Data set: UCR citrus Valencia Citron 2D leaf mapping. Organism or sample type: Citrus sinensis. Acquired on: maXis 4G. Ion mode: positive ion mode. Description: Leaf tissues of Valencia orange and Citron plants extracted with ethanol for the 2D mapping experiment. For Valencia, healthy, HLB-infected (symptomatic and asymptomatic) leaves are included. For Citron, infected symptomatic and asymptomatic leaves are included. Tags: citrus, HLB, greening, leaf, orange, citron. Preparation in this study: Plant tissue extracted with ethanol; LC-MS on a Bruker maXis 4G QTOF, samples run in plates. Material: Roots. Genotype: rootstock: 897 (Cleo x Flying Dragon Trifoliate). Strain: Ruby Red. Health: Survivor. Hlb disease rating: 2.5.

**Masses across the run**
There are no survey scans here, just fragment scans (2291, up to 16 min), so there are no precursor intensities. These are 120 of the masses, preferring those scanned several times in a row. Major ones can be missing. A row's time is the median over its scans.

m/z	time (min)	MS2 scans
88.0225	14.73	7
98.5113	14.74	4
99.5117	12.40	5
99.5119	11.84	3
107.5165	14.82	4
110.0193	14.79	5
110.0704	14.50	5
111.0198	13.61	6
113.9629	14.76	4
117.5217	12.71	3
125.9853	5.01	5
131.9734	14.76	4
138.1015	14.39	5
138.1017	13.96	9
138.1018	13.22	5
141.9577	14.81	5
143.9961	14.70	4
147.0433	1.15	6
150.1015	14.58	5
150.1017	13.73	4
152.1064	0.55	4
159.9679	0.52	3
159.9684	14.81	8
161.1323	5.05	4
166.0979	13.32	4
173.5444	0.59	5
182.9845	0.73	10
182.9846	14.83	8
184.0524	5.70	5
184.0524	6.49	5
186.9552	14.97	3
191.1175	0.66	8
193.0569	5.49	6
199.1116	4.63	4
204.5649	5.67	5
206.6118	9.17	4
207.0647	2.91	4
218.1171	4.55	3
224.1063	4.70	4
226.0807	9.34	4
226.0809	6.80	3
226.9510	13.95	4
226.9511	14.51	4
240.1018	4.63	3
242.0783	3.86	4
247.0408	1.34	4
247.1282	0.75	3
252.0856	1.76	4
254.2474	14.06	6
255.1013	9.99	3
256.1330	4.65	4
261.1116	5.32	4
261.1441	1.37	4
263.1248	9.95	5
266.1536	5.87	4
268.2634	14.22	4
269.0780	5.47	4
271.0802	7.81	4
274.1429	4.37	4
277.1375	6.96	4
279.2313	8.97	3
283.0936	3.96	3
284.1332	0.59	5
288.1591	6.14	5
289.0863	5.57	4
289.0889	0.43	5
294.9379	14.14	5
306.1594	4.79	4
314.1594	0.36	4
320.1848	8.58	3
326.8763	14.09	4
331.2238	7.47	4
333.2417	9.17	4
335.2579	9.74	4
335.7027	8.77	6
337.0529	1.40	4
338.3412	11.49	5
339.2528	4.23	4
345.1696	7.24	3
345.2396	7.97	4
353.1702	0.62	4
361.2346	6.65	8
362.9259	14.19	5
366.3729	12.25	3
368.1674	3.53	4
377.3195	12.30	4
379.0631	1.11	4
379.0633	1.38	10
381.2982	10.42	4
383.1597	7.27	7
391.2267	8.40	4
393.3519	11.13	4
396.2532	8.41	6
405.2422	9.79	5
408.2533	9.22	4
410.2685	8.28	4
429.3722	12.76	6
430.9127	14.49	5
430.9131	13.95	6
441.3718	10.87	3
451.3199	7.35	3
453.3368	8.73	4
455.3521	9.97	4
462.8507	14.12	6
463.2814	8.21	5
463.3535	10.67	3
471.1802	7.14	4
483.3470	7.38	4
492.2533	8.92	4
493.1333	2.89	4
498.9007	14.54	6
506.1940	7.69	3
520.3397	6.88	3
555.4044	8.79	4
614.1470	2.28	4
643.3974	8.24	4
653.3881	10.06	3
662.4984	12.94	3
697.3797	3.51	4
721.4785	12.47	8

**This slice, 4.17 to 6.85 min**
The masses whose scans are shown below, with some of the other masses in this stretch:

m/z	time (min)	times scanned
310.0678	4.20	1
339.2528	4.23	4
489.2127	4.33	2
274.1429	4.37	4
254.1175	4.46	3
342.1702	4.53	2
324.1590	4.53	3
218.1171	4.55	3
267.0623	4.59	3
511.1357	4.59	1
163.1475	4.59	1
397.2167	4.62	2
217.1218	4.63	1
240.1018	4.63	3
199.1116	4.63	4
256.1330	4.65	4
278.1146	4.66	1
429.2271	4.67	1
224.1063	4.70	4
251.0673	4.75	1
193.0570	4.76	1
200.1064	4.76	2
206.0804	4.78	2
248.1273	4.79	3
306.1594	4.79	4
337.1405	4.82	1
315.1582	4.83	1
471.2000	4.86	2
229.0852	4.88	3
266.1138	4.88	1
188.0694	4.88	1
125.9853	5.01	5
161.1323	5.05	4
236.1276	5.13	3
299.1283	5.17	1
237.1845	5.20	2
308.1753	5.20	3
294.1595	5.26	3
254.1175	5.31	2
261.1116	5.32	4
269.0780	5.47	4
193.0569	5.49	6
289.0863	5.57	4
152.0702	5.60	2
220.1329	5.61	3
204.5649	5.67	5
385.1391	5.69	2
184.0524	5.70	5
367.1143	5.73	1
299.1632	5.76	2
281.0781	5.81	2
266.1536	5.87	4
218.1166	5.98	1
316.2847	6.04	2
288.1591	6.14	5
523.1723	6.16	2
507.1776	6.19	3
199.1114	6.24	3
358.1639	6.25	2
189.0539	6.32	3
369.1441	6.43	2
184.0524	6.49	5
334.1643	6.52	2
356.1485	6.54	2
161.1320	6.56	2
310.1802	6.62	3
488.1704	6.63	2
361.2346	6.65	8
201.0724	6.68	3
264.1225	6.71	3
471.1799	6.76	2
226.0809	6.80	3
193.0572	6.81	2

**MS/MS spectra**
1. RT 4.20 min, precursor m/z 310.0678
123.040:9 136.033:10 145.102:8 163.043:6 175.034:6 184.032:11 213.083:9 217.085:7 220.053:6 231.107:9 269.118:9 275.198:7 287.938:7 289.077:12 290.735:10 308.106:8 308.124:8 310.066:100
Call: Best ion formula, uncertain: C15H13NNaO5+. Another ion of the same compound would help confirm this.

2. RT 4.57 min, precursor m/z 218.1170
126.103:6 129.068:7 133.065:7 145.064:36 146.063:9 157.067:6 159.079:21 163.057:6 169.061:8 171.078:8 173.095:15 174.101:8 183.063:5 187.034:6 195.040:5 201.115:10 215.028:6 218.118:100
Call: The ion is C13H16NO2+.

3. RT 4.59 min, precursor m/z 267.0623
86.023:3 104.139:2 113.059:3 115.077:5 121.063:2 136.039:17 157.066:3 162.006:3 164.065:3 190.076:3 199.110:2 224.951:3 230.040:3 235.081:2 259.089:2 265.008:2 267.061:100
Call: Best ion formula, uncertain: C14H12NaO4+. Another ion of the same compound would help confirm this.

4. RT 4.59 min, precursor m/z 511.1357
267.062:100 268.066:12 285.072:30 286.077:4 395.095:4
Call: Best ion formula, uncertain: C28H24NaO8+. (p = 0.67).
Fragment ions:
285.072 = C14H14NaO5+
267.062 = C14H12NaO4+

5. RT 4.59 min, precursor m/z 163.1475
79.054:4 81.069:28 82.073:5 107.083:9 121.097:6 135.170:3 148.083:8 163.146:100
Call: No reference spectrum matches. No confident formula. Low-mass fragments fit 81.069 C6H9+.

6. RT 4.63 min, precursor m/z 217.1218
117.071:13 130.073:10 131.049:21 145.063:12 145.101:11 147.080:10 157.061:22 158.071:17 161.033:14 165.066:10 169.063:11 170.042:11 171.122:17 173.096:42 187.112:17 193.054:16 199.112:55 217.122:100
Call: The ion is C14H17O2+.

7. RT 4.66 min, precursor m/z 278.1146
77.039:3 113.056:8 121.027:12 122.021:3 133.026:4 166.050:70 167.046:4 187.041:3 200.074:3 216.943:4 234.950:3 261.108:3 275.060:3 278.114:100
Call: The ion is C16H17NNaO2+. Another ion of the same compound would help confirm this.

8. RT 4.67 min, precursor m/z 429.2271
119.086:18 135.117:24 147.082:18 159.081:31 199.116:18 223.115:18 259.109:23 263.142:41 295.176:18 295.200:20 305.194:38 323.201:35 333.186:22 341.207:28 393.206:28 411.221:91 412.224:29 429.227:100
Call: Best ion formula, uncertain: C25H33O6+. This scan alone may not settle the call.

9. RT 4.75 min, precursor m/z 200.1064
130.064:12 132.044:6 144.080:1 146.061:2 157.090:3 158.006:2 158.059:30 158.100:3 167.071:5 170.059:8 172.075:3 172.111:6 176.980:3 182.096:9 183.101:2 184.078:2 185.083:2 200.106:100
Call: Ion C13H14NO+, likely [M+H]+ of C13H13NO; structure open. (p = 0.71).
Ranked candidates for C13H13NO [M+H]+:
3-(3'-Methyl-2'-butenylidene)-2-indolinone, CC(C)=CC=C1C(=O)Nc2ccccc21 18%
2-(3-methylbut-2-enylidene)-1H-indol-3-one, CC(C)=CC=C1Nc2ccccc2C1=O 14%
7,7-dimethyl-1H-pyrano[2,3-g]indole, CC1(C)C=Cc2c(ccc3cc[nH]c23)O1 6%
none of these 62%
Fragment ions:
200.106 = C13H14NO+ (precursor)
182.096 = C13H12N+ (loss of H2O)
172.111 = C12H14N+ (loss of CO)
172.075 = C11H10NO+ (loss of C2H4)
170.059 = C11H8NO+ (loss of C2H6)
158.059 = C10H8NO+ (loss of C3H6)
144.080 = C10H10N+ (loss of C3H4O)
132.044 = C8H6NO+ (loss of C5H8)
130.064 = C9H8N+ (loss of C4H6O)

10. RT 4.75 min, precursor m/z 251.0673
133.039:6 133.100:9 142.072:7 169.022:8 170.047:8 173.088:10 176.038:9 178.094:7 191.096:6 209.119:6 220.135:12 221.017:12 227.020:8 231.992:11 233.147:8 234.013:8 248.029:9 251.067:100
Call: The ion is C14H12NaO3+. Another ion of the same compound would help confirm this.

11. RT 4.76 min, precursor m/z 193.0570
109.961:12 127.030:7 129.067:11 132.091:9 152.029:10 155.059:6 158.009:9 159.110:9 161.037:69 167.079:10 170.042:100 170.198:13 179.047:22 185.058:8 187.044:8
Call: Probably not a sample metabolite as such: calcium adduct ion, CaC6H17O2S+. (p = 0.65)

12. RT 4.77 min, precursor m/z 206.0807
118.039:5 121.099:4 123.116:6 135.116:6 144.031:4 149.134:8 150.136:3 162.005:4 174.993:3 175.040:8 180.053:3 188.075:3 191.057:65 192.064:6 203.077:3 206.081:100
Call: Ion C11H12NO3+, likely [M+H]+ of C11H11NO3; structure open. (p = 0.82).
Fragment ions:
206.081 = C11H12NO3+ (precursor)
192.064 = C10H10NO3+ (loss of CH2)
191.057 = C10H9NO3+•

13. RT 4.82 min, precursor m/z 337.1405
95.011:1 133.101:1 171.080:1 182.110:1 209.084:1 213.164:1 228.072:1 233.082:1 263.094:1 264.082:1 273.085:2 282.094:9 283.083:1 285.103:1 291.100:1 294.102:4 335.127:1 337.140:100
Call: The ion is C19H22NaO4+. Another ion of the same compound would help confirm this.

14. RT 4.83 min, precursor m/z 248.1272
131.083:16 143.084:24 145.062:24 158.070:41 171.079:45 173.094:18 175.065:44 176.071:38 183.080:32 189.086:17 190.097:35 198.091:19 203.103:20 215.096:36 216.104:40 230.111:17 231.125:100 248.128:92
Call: The ion is C14H18NO3+. Much of the strong signal is not assigned to this ion.

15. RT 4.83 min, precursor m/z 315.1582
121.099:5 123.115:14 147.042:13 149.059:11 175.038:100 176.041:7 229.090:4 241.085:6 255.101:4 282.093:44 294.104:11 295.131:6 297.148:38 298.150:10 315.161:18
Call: Ion C19H23O4+, likely [M+H]+ of C19H22O4; structure open. (p = 0.84). Class: Coumarins and derivatives.
Fragment ions:
315.161 = C19H23O4+ (precursor)
297.148 = C19H21O3+ (loss of H2O)
255.101 = C16H15O3+ (loss of C3H8O)
241.085 = C15H13O3+ (loss of C4H10O)
175.038 = C10H7O3+ (loss of C9H16O)
149.059 = C9H9O2+ (loss of C10H14O2)

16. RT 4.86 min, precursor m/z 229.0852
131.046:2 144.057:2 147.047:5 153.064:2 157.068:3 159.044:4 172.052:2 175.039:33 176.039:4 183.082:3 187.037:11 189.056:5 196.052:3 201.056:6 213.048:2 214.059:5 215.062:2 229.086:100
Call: Ion C14H13O3+, likely [M+H]+ of C14H12O3; structure open. This scan alone may not settle the call. (p = 0.91).
Ranked candidates for C14H12O3 [M+H]+:
Seselin, CC1(C)C=Cc2c(ccc3ccc(=O)oc23)O1 17%
Xanthyletin, CC1(C)C=Cc2cc3ccc(=O)oc3cc2O1 10%
none of these 73%
Fragment ions:
229.086 = C14H13O3+ (precursor)
187.037 = C11H7O3+ (loss of C3H6)
175.039 = C10H7O3+ (loss of C4H6)
159.044 = C10H7O2+ (loss of C4H6O)

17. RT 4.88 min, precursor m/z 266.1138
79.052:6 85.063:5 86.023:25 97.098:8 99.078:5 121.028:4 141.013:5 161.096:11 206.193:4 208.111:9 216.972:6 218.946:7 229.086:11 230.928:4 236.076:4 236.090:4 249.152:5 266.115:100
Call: Best ion formula, uncertain: C15H17NNaO2+. Another ion of the same compound would help confirm this.

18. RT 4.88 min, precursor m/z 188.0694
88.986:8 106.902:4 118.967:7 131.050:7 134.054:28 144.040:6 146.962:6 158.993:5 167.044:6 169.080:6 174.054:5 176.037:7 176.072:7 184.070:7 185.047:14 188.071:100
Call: Best ion formula, uncertain: C11H10NO2+. This scan alone may not settle the call.

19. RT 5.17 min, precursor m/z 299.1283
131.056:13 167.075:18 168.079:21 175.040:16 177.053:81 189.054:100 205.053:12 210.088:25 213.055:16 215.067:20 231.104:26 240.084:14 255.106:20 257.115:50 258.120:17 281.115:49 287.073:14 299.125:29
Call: Best ion formula, uncertain: C18H19O4+. This scan alone may not settle the call.

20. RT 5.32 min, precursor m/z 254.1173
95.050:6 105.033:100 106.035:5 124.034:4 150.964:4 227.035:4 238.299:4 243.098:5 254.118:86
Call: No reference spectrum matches. Candidate ion formulas, none certain: C16H16NO2+ 0.13. Low-mass fragments fit 105.033 C7H5O+. Often a marker: 105.033 (benzoyl); isomers are possible.

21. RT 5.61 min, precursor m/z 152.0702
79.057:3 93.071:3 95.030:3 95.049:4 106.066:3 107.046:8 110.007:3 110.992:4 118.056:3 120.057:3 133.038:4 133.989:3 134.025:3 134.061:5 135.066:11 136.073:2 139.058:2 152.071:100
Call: The ion is C8H10NO2+.

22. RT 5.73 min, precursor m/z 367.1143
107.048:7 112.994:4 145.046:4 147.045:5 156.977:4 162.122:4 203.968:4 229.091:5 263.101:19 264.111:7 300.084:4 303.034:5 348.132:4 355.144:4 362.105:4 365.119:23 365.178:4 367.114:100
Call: Best ion formula, uncertain: C19H20NaO6+.

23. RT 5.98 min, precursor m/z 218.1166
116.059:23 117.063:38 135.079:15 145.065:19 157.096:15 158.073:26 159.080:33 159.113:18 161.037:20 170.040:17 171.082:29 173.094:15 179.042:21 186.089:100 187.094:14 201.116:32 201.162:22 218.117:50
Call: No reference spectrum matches. No confident formula. Losses from the precursor: CH4O to 186.089.

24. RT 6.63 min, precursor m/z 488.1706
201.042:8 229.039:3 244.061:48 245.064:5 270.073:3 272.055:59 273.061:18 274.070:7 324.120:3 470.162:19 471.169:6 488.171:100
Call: Formula only (level 4): C24H24F3N5OS, [M+H]+.
Fragment ions:
488.171 = C24H25F3N5OS+ (precursor)
470.162 = C24H23F3N5S+ (loss of H2O)
274.070 = C15H9F3N2+•
270.073 = C16H13FNS+

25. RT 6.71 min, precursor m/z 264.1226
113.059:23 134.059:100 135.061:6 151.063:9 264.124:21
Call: Ion C14H18NO4+, likely [M+H]+ of C14H17NO4; structure open. (p = 0.99). Class: Benzene and substituted derivatives.
Fragment ions:
264.124 = C14H18NO4+ (precursor)
134.059 = C8H8NO+ (loss of C6H10O3)
113.059 = C6H9O2+ (loss of C8H9NO2)

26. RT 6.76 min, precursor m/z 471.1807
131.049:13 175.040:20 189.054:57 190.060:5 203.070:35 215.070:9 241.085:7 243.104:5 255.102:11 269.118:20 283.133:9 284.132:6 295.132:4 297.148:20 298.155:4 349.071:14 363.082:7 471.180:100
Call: Ion C29H27O6+, likely [M+H]+ of C29H26O6; structure open. (p = 0.92). Class: Coumarins and derivatives.
Fragment ions:
471.180 = C29H27O6+ (precursor)
295.132 = C19H19O3+ (loss of C10H8O3)
241.085 = C15H13O3+
215.070 = C13H11O3+
203.070 = C12H11O3+
189.054 = C11H9O3+
131.049 = C9H7O+

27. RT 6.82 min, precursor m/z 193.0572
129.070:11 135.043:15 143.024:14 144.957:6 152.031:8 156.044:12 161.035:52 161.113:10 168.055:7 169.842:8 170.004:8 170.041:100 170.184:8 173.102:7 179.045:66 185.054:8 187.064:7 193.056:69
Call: Probably not a sample metabolite as such: calcium adduct ion, CaC6H17O2S+. (p = 0.65)

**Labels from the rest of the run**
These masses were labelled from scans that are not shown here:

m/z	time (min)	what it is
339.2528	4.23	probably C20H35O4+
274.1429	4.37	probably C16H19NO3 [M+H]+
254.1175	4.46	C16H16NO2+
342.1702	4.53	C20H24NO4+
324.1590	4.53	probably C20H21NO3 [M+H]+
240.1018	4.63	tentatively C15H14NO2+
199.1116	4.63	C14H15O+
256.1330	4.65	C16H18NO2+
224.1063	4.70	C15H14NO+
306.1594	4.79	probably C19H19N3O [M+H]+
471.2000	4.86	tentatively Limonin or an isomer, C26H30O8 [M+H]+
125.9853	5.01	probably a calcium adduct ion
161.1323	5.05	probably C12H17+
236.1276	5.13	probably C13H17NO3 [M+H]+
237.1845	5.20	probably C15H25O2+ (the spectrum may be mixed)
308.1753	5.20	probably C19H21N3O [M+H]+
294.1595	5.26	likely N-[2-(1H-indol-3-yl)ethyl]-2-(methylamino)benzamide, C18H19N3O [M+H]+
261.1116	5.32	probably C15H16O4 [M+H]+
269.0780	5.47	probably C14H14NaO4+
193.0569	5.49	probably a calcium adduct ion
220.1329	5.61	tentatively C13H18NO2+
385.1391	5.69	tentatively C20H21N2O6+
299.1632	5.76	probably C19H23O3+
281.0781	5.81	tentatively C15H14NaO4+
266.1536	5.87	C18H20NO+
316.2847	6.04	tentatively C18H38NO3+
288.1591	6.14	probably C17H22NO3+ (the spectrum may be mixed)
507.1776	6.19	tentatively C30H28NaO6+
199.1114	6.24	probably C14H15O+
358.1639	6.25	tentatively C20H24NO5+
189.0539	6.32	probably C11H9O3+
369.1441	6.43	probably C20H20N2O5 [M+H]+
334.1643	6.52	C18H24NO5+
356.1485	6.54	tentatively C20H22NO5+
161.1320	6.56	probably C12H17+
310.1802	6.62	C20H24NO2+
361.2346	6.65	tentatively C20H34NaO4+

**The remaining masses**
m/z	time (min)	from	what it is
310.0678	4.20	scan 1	tentatively C15H13NNaO5+
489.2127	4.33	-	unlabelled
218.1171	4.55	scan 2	probably C13H16NO2+
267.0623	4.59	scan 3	tentatively C14H12NaO4+
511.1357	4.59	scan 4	tentatively C28H24NaO8+
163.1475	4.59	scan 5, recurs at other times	unlabelled (perhaps background, or a peak's tail)
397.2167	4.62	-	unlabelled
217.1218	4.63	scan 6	probably C14H17O2+
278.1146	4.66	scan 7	probably C16H17NNaO2+
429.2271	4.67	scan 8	tentatively C25H33O6+
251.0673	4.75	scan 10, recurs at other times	probably C14H12NaO3+ (perhaps background, or a peak's tail)
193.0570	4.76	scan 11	probably a calcium adduct ion
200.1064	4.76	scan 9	probably C13H13NO [M+H]+
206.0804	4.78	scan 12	probably C11H11NO3 [M+H]+
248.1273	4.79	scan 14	probably C14H18NO3+ (the spectrum may be mixed)
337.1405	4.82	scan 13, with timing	probably [M+Na]+ of the molecule that gives 315.1582 (C19H22O4)
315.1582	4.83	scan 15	probably C19H22O4 [M+H]+
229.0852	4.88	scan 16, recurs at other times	probably C14H12O3 [M+H]+ (perhaps background, or a peak's tail)
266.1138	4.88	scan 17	tentatively C15H17NNaO2+
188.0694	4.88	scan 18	tentatively C11H10NO2+
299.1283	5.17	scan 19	tentatively C18H19O4+
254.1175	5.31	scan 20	unlabelled
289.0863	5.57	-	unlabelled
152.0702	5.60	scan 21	probably C8H10NO2+
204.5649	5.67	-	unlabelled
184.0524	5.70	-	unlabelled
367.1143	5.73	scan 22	tentatively C19H20NaO6+
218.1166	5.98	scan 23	unlabelled
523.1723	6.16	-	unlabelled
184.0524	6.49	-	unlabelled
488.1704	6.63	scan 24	probably C24H24F3N5OS [M+H]+
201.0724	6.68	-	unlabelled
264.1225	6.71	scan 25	probably C14H17NO4 [M+H]+
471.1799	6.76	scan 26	probably C29H26O6 [M+H]+
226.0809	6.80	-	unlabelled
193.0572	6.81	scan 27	probably a calcium adduct ion

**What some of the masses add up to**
- At 4.83 min, 2 masses probably come from one molecule, C19H22O4: 315.1582 [M+H]+ and 337.1405 [M+Na]+.